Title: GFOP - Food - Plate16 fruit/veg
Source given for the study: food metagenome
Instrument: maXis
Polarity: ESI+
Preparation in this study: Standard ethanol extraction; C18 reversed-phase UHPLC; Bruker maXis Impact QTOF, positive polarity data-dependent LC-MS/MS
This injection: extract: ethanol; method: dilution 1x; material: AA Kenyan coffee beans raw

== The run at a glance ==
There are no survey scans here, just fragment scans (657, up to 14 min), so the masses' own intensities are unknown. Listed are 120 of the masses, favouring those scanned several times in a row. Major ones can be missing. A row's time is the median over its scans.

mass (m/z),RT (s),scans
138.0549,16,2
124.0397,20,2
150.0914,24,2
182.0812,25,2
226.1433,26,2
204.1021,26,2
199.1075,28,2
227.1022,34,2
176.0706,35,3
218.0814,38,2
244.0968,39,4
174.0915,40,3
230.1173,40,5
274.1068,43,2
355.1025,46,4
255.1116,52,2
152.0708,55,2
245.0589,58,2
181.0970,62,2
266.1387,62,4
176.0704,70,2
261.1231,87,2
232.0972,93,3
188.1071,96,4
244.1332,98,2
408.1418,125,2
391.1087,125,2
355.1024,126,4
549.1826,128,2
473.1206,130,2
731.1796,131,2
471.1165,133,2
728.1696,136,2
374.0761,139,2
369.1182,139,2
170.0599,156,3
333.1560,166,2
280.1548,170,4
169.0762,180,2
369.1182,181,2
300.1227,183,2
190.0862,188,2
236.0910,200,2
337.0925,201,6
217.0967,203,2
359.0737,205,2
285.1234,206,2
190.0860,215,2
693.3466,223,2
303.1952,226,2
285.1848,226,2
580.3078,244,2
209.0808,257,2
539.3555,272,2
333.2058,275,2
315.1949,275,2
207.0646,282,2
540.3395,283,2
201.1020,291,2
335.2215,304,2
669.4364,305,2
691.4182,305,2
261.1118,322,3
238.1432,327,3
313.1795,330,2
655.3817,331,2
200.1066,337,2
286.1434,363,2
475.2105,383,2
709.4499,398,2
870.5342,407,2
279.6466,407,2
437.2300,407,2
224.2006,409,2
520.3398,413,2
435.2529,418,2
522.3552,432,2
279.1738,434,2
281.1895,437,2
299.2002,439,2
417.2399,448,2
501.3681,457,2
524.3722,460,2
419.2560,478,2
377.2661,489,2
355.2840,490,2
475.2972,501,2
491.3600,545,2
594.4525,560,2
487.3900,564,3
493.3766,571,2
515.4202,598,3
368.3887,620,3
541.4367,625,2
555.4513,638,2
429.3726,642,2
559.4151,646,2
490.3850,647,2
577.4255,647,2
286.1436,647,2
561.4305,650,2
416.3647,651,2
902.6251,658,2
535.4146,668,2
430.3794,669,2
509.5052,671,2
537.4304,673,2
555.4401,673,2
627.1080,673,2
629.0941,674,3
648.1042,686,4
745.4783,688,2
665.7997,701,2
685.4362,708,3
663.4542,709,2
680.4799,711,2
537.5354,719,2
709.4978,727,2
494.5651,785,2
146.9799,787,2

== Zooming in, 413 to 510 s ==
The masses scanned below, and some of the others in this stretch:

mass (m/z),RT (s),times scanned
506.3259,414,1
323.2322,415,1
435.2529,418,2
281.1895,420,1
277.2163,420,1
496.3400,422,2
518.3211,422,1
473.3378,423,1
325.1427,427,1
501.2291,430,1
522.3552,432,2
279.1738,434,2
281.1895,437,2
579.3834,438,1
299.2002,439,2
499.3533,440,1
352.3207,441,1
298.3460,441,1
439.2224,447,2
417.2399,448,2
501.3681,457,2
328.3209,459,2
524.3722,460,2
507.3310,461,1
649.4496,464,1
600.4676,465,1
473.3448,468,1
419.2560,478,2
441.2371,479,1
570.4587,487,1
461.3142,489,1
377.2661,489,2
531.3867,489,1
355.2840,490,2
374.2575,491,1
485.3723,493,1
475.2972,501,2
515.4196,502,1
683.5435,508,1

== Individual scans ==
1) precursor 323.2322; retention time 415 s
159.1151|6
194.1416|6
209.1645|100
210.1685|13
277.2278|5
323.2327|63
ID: Best ion formula, uncertain: C18H31N2O3+. (p = 0.64).
Peaks:
- m/z 209.1645 C12H21N2O+
- m/z 277.2278 C17H29N2O+ loss of CH2O2
- m/z 323.2327 C18H31N2O3+ precursor

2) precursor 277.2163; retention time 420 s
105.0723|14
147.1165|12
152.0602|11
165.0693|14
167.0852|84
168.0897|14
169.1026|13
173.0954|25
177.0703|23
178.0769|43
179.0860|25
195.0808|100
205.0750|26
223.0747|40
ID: Best ion formula, uncertain: C18H29O2+. The call may need more than this one scan. Some main peaks are unassigned, so the spectrum may be mixed.

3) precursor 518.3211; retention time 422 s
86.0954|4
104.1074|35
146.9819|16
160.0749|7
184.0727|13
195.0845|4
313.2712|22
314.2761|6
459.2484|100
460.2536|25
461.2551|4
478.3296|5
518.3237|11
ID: Likely the lipid LPC 16:0 (C24H50NO7P, [M+Na]+). This ion alone may not settle the call. (p = 0.72).
Peaks:
- m/z 104.1074 C5H14NO+
- m/z 146.9819 C2H5NaO4P+
- m/z 160.0749 C10H10NO+
- m/z 459.2484 C21H41NaO7P+ loss of C3H9N
- m/z 478.3296 C24H49NO6P+ loss of HNaO
- m/z 518.3237 C24H50NNaO7P+ precursor

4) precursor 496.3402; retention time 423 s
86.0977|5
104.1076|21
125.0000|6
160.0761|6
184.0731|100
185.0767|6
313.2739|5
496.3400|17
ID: Elutes with scan 3, and the two masses fit one molecule, C24H50NO7P, as [M+Na]+ there and [M+H]+ here. LPC 16:0, C24H50NO7P, [M+H]+; lysophosphatidylcholine by its class-specific fragments.
Peaks:
- m/z 104.1076 C5H14NO+
- m/z 125.0000 C2H6O4P+
- m/z 160.0761 C10H10NO+
- m/z 184.0731 C5H15NO4P+
- m/z 313.2739 C19H37O3+
- m/z 496.3400 C24H51NO7P+ precursor

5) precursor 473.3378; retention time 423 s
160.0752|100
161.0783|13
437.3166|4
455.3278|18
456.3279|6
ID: C28H45N2O4+; most likely C28H44N2O4 as [M+H]+. No structure assigned. (p = 0.99). Class: Indoles and derivatives.
Peaks:
- m/z 160.0752 C10H10NO+
- m/z 437.3166 C28H41N2O2+ loss of 2 H2O
- m/z 455.3278 C28H43N2O3+ loss of H2O
Ranked candidates for C28H44N2O4 [M+H]+:
- 0.19 O=C(O)CCCCCCCCCCCCCCCCC(=O)NCCc1c[nH]c2ccc(O)cc12 (in silico)
- 0.81 none of these

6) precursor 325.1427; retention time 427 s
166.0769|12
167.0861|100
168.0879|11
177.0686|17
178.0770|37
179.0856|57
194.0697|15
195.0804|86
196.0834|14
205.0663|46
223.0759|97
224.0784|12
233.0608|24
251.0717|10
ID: C20H21O4+; most likely C20H20O4 as [M+H]+. No structure assigned. (p = 0.95).
Peaks:
- m/z 166.0769 C13H10+•
- m/z 167.0861 C13H11+
- m/z 178.0770 C14H10+•
- m/z 179.0856 C14H11+
- m/z 195.0804 C14H11O+
- m/z 223.0759 C15H11O2+
Ranked candidates for C20H20O4 [M+H]+:
- 0.34 diethyl (E)-2,3-diphenylbut-2-enedioate, CCOC(=O)C(=C(C(=O)OCC)c1ccccc1)c1ccccc1
- 0.66 none of these

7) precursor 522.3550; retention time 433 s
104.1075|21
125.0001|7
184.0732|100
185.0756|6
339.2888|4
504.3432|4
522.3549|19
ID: lysophosphatidylcholine; LPC 18:1; C26H52NO7P; [M+H]+.
Peaks:
- m/z 104.1075 C5H14NO+
- m/z 125.0001 C2H6O4P+
- m/z 184.0732 C5H15NO4P+
- m/z 339.2888 C21H39O3+
- m/z 504.3432 C26H51NO6P+ loss of H2O
- m/z 522.3549 C26H53NO7P+ precursor

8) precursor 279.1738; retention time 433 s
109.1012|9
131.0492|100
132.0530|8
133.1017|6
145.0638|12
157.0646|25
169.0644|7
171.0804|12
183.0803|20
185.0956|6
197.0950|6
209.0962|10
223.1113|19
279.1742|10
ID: Ion formula C20H23O+; adduct and structure open. (p = 0.91).
Peaks:
- m/z 109.1012 C8H13+
- m/z 131.0492 C9H7O+
- m/z 133.1017 C10H13+
- m/z 157.0646 C11H9O+
- m/z 169.0644 C12H9O+
- m/z 171.0804 C12H11O+
- m/z 183.0803 C13H11O+ loss of C7H12
- m/z 185.0956 C13H13O+ loss of C7H10
- m/z 209.0962 C15H13O+ loss of C5H10
- m/z 223.1113 C16H15O+ loss of C4H8
- m/z 279.1742 C20H23O+ precursor

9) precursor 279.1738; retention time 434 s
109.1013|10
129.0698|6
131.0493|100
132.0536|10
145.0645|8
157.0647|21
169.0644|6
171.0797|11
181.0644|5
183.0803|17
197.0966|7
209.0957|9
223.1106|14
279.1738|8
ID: Ion formula C20H23O+; adduct and structure open. (p = 0.91).
Peaks:
- m/z 109.1013 C8H13+
- m/z 129.0698 C10H9+
- m/z 131.0493 C9H7O+
- m/z 145.0645 C10H9O+
- m/z 157.0647 C11H9O+
- m/z 169.0644 C12H9O+
- m/z 171.0797 C12H11O+
- m/z 181.0644 C13H9O+ loss of C7H14
- m/z 183.0803 C13H11O+ loss of C7H12
- m/z 197.0966 C14H13O+ loss of C6H10
- m/z 209.0957 C15H13O+ loss of C5H10
- m/z 279.1738 C20H23O+ precursor
Ranked candidates for C20H24O2 [M+H-H2O]+:
- 0.14 C#Cc1cc2c(cc1O)CCC1C2CCC2(C)C(O)CCC12
- 0.86 none of these

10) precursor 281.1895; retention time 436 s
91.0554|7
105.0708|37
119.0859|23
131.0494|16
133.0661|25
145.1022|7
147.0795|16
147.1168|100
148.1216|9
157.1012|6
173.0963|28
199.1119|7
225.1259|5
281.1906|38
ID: Ion formula C20H25O+; adduct and structure open. (p = 0.99).
Peaks:
- m/z 105.0708 C8H9+
- m/z 119.0859 C9H11+
- m/z 131.0494 C9H7O+
- m/z 145.1022 C11H13+
- m/z 147.1168 C11H15+
- m/z 157.1012 C12H13+
- m/z 173.0963 C12H13O+
- m/z 199.1119 C14H15O+ loss of C6H10
- m/z 281.1906 C20H25O+ precursor
Ranked candidates:
- 0.13 CC12CCc3occc3C1CCC13CC(C=O)C(CCC12)C3 as [M+H-H2O]+
- 0.08 Cafestol, CC12CCc3occc3C1CCC13CC(CCC12)C(O)(CO)C3 as [M+H-2H2O]+
- 0.04 CC12C=Cc3occc3C1CCC1(C)C3C(CO)C3CCC21 as [M+H-H2O]+
- 0.75 none of these

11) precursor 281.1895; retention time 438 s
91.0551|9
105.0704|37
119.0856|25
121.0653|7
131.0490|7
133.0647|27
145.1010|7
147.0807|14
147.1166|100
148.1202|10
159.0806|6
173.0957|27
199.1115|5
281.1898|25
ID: Ion formula C20H25O+; adduct and structure open. (p = 0.99).
Peaks:
- m/z 91.0551 C7H7+
- m/z 105.0704 C8H9+
- m/z 119.0856 C9H11+
- m/z 121.0653 C8H9O+
- m/z 131.0490 C9H7O+
- m/z 133.0647 C9H9O+
- m/z 145.1010 C11H13+
- m/z 147.0807 C10H11O+
- m/z 147.1166 C11H15+
- m/z 159.0806 C11H11O+
- m/z 173.0957 C12H13O+
- m/z 199.1115 C14H15O+ loss of C6H10
- m/z 281.1898 C20H25O+ precursor

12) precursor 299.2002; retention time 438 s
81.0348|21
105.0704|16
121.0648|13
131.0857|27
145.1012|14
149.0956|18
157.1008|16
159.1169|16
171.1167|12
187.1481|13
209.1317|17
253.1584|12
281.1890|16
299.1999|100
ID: Cafestol, CC12CCc3occc3C1CCC13CC(CCC12)C(O)(CO)C3; C20H28O3, [M+H-H2O]+. No standard was run. (p = 0.98).
Peaks:
- m/z 105.0704 C8H9+
- m/z 121.0648 C8H9O+
- m/z 131.0857 C10H11+
- m/z 145.1012 C11H13+
- m/z 149.0956 C10H13O+
- m/z 157.1008 C12H13+
- m/z 159.1169 C12H15+
- m/z 171.1167 C13H15+
- m/z 187.1481 C14H19+
- m/z 209.1317 C16H17+ loss of C4H10O2
- m/z 253.1584 C18H21O+ loss of C2H6O
- m/z 281.1890 C20H25O+ loss of H2O
- m/z 299.1999 C20H27O2+ precursor
Ranked candidates for C20H28O3 [M+H-H2O]+:
- 0.98 Cafestol, CC12CCc3occc3C1CCC13CC(CCC12)C(O)(CO)C3
- 0.02 none of these

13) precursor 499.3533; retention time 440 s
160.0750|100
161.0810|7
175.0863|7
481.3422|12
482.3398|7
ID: C30H47N2O4+; most likely C30H46N2O4 as [M+H]+. No structure assigned. (p = 0.84).
Peaks:
- m/z 160.0750 C10H10NO+
- m/z 175.0863 C10H11N2O+
- m/z 481.3422 C30H45N2O3+ loss of H2O

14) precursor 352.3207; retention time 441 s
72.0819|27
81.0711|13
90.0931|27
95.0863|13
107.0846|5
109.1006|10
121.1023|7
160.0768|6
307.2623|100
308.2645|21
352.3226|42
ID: Ion formula C22H42NO2+; adduct and structure open. (p = 1.00).
Peaks:
- m/z 95.0863 C7H11+
- m/z 107.0846 C8H11+
- m/z 109.1006 C8H13+
- m/z 121.1023 C9H13+
- m/z 307.2623 C20H35O2+ loss of C2H7N
- m/z 352.3226 C22H42NO2+ precursor

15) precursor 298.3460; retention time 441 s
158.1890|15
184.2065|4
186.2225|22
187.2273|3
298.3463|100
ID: Ion formula C20H44N+; adduct and structure open. (p = 1.00). Class: Organonitrogen compounds.
Peaks:
- m/z 184.2065 C12H26N+
- m/z 186.2225 C12H28N+
- m/z 298.3463 C20H44N+ precursor

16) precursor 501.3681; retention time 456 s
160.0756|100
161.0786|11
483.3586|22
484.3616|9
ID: Ion formula C30H49N2O4+; adduct and structure open. (p = 1.00). Class: Indoles and derivatives.
Peaks:
- m/z 160.0756 C10H10NO+
- m/z 483.3586 C30H47N2O3+ loss of H2O

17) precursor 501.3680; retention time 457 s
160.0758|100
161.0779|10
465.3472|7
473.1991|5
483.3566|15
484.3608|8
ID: C30H49N2O4+; most likely C30H48N2O4 as [M+H]+. No structure assigned. (p = 0.99).
Peaks:
- m/z 160.0758 C10H10NO+
- m/z 465.3472 C30H45N2O2+ loss of 2 H2O
- m/z 483.3566 C30H47N2O3+ loss of H2O
Ranked candidates for C30H48N2O4 [M+H]+:
- 0.18 O=C(O)CCCCCCCCCCCCCCCCCCC(=O)NCCc1c[nH]c2ccc(O)cc12 (in silico)
- 0.82 none of these

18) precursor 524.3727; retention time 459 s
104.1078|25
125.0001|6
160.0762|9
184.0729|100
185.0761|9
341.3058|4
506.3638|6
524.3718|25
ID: LPC 18:0, C26H54NO7P, [M+H]+; lysophosphatidylcholine by its class-specific fragments.
Peaks:
- m/z 104.1078 C5H14NO+
- m/z 125.0001 C2H6O4P+
- m/z 160.0762 C10H10NO+
- m/z 184.0729 C5H15NO4P+
- m/z 341.3058 C21H41O3+
- m/z 524.3718 C26H55NO7P+ precursor

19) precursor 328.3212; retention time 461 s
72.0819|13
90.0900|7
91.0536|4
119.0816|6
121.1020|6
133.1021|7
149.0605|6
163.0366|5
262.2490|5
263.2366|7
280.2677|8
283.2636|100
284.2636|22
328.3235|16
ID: Ion formula C20H42NO2+; adduct and structure open. (p = 1.00).
Peaks:
- m/z 91.0536 C7H7+
- m/z 121.1020 C9H13+
- m/z 133.1021 C10H13+
- m/z 283.2636 C18H35O2+ loss of C2H7N
- m/z 328.3235 C20H42NO2+ precursor

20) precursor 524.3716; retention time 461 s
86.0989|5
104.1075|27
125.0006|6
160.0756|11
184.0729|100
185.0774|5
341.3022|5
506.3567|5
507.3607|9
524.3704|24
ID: Fragments are those of a lysophosphatidylcholine. Mass fits LPC 18:0, C26H54NO7P, as [M+H]+.
Peaks:
- m/z 104.1075 C5H14NO+
- m/z 125.0006 C2H6O4P+
- m/z 160.0756 C10H10NO+
- m/z 184.0729 C5H15NO4P+
- m/z 524.3704 C26H55NO7P+ precursor

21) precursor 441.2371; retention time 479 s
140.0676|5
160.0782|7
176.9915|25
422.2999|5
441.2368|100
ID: Best ion formula, uncertain: C21H39NaO6P+. (p = 0.74). Class: Glycerophospholipids. This ion alone may not settle the call.
Peaks:
- m/z 176.9915 C3H7NaO5P+
- m/z 441.2368 C21H39NaO6P+ precursor

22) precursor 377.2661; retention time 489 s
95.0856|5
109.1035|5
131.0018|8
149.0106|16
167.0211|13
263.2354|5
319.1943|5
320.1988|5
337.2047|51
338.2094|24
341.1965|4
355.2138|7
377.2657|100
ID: Ion formula C21H38NaO4+; adduct and structure open. This ion alone may not settle the call. Some main peaks are unassigned, so the spectrum may be mixed.

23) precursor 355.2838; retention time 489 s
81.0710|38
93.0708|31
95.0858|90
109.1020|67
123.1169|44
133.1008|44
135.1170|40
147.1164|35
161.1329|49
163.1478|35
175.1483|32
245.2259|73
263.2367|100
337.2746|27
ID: C21H39O4+; most likely C21H38O4 as [M+H]+. No structure assigned. (p = 0.95).
Peaks:
- m/z 93.0708 C7H9+
- m/z 95.0858 C7H11+
- m/z 109.1020 C8H13+
- m/z 123.1169 C9H15+
- m/z 133.1008 C10H13+
- m/z 135.1170 C10H15+
- m/z 147.1164 C11H15+
- m/z 161.1329 C12H17+
- m/z 163.1478 C12H19+
- m/z 175.1483 C13H19+
- m/z 245.2259 C18H29+
- m/z 263.2367 C18H31O+ loss of C3H8O3
- m/z 337.2746 C21H37O3+ loss of H2O

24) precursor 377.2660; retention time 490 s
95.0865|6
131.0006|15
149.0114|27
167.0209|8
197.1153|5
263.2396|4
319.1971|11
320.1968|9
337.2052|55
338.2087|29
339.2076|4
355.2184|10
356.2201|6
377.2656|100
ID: Appears at about the same time as scan 23, and the two masses fit one molecule, C21H38O4, as [M+H]+ there and [M+Na]+ here. That would make the ion C21H38NaO4+.

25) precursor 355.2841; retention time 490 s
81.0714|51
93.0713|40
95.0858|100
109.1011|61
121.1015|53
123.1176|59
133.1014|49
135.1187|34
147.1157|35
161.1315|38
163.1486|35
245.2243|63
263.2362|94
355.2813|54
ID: MG 18:2, C21H38O4, [M+H]+ (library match). Double-bond position and branching are not determined.
Peaks:
- m/z 95.0858 C7H11+
- m/z 109.1011 C8H13+
- m/z 121.1015 C9H13+
- m/z 123.1176 C9H15+
- m/z 133.1014 C10H13+
- m/z 163.1486 C12H19+
- m/z 263.2362 C18H31O+ loss of C3H8O3
- m/z 355.2813 C21H39O4+ precursor

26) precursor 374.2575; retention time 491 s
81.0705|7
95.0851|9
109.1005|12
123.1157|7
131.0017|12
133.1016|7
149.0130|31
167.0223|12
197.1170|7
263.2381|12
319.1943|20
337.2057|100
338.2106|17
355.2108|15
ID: Fragments with one fitting formula: 133.1016 C10H13+, 95.0851 C7H11+, 81.0705 C6H9+.

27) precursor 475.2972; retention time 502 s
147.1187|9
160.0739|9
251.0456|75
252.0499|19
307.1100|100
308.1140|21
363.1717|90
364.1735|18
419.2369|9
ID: C28H44O4P+; most likely C28H43O4P as [M+H]+. No structure assigned. (p = 0.90).
Peaks:
- m/z 307.1100 C16H20O4P+
- m/z 363.1717 C20H28O4P+

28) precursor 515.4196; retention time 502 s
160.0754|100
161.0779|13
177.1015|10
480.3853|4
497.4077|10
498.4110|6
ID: C32H55N2O3+; most likely C32H54N2O3 as [M+H]+. No structure assigned. (p = 0.99).
Peaks:
- m/z 160.0754 C10H10NO+
- m/z 177.1015 C10H13N2O+
- m/z 480.3853 C32H50NO2+ loss of H2O + NH3

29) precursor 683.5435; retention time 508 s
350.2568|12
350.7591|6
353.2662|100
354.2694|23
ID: Ion formula C38H76NaO8+; adduct and structure open. (p = 0.99).
Peaks:
- m/z 353.2662 C19H38NaO4+

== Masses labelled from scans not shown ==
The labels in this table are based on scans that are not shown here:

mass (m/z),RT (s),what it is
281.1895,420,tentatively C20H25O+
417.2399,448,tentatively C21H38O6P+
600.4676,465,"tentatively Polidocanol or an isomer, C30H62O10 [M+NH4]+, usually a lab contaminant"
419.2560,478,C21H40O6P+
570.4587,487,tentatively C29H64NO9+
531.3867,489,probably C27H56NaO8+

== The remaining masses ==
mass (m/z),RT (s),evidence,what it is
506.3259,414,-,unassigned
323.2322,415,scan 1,tentatively C18H31N2O3+
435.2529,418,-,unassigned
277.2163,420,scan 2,tentatively C18H29O2+ (the spectrum may be mixed)
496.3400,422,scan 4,"LPC 16:0, C24H50NO7P [M+H]+"
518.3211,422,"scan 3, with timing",probably [M+Na]+ of the molecule that gives 496.3400 (LPC 16:0)
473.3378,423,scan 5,probably C28H44N2O4 [M+H]+
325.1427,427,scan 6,probably C20H20O4 [M+H]+
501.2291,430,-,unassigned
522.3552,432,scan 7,"LPC 18:1, C26H52NO7P [M+H]+"
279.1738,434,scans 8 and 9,C20H23O+
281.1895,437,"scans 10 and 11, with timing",probably [M+H-2H2O]+ of the molecule that gives 299.2002 (Cafestol)
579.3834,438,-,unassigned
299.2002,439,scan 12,"Cafestol, C20H28O3 [M+H-H2O]+"
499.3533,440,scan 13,probably C30H46N2O4 [M+H]+
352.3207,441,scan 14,C22H42NO2+
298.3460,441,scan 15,C20H44N+
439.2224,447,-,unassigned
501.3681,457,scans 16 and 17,probably C30H48N2O4 [M+H]+
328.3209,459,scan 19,C20H42NO2+
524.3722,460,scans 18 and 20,"LPC 18:0, C26H54NO7P [M+H]+"
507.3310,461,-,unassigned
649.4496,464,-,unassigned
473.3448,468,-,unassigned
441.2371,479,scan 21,tentatively C21H39NaO6P+
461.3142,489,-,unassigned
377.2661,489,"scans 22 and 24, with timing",probably [M+Na]+ of the molecule that gives 355.2840 (putatively MG 18:2)
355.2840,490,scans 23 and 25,"putatively MG 18:2, C21H38O4 [M+H]+"
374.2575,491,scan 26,unassigned
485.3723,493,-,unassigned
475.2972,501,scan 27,probably C28H43O4P [M+H]+
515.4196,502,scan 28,probably C32H54N2O3 [M+H]+
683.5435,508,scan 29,C38H76NaO8+

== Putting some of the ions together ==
- At 422 s, 2 masses probably come from one molecule, LPC 16:0 (C24H50NO7P): 496.3400 [M+H]+ and 518.3211 [M+Na]+.
- At 439 s, 2 masses probably come from one molecule, Cafestol (C20H28O3): 299.2002 [M+H-H2O]+ and 281.1895 [M+H-2H2O]+.
- At 490 s, 2 masses probably come from one molecule, putatively MG 18:2 (C21H38O4): 355.2840 [M+H]+ and 377.2661 [M+Na]+.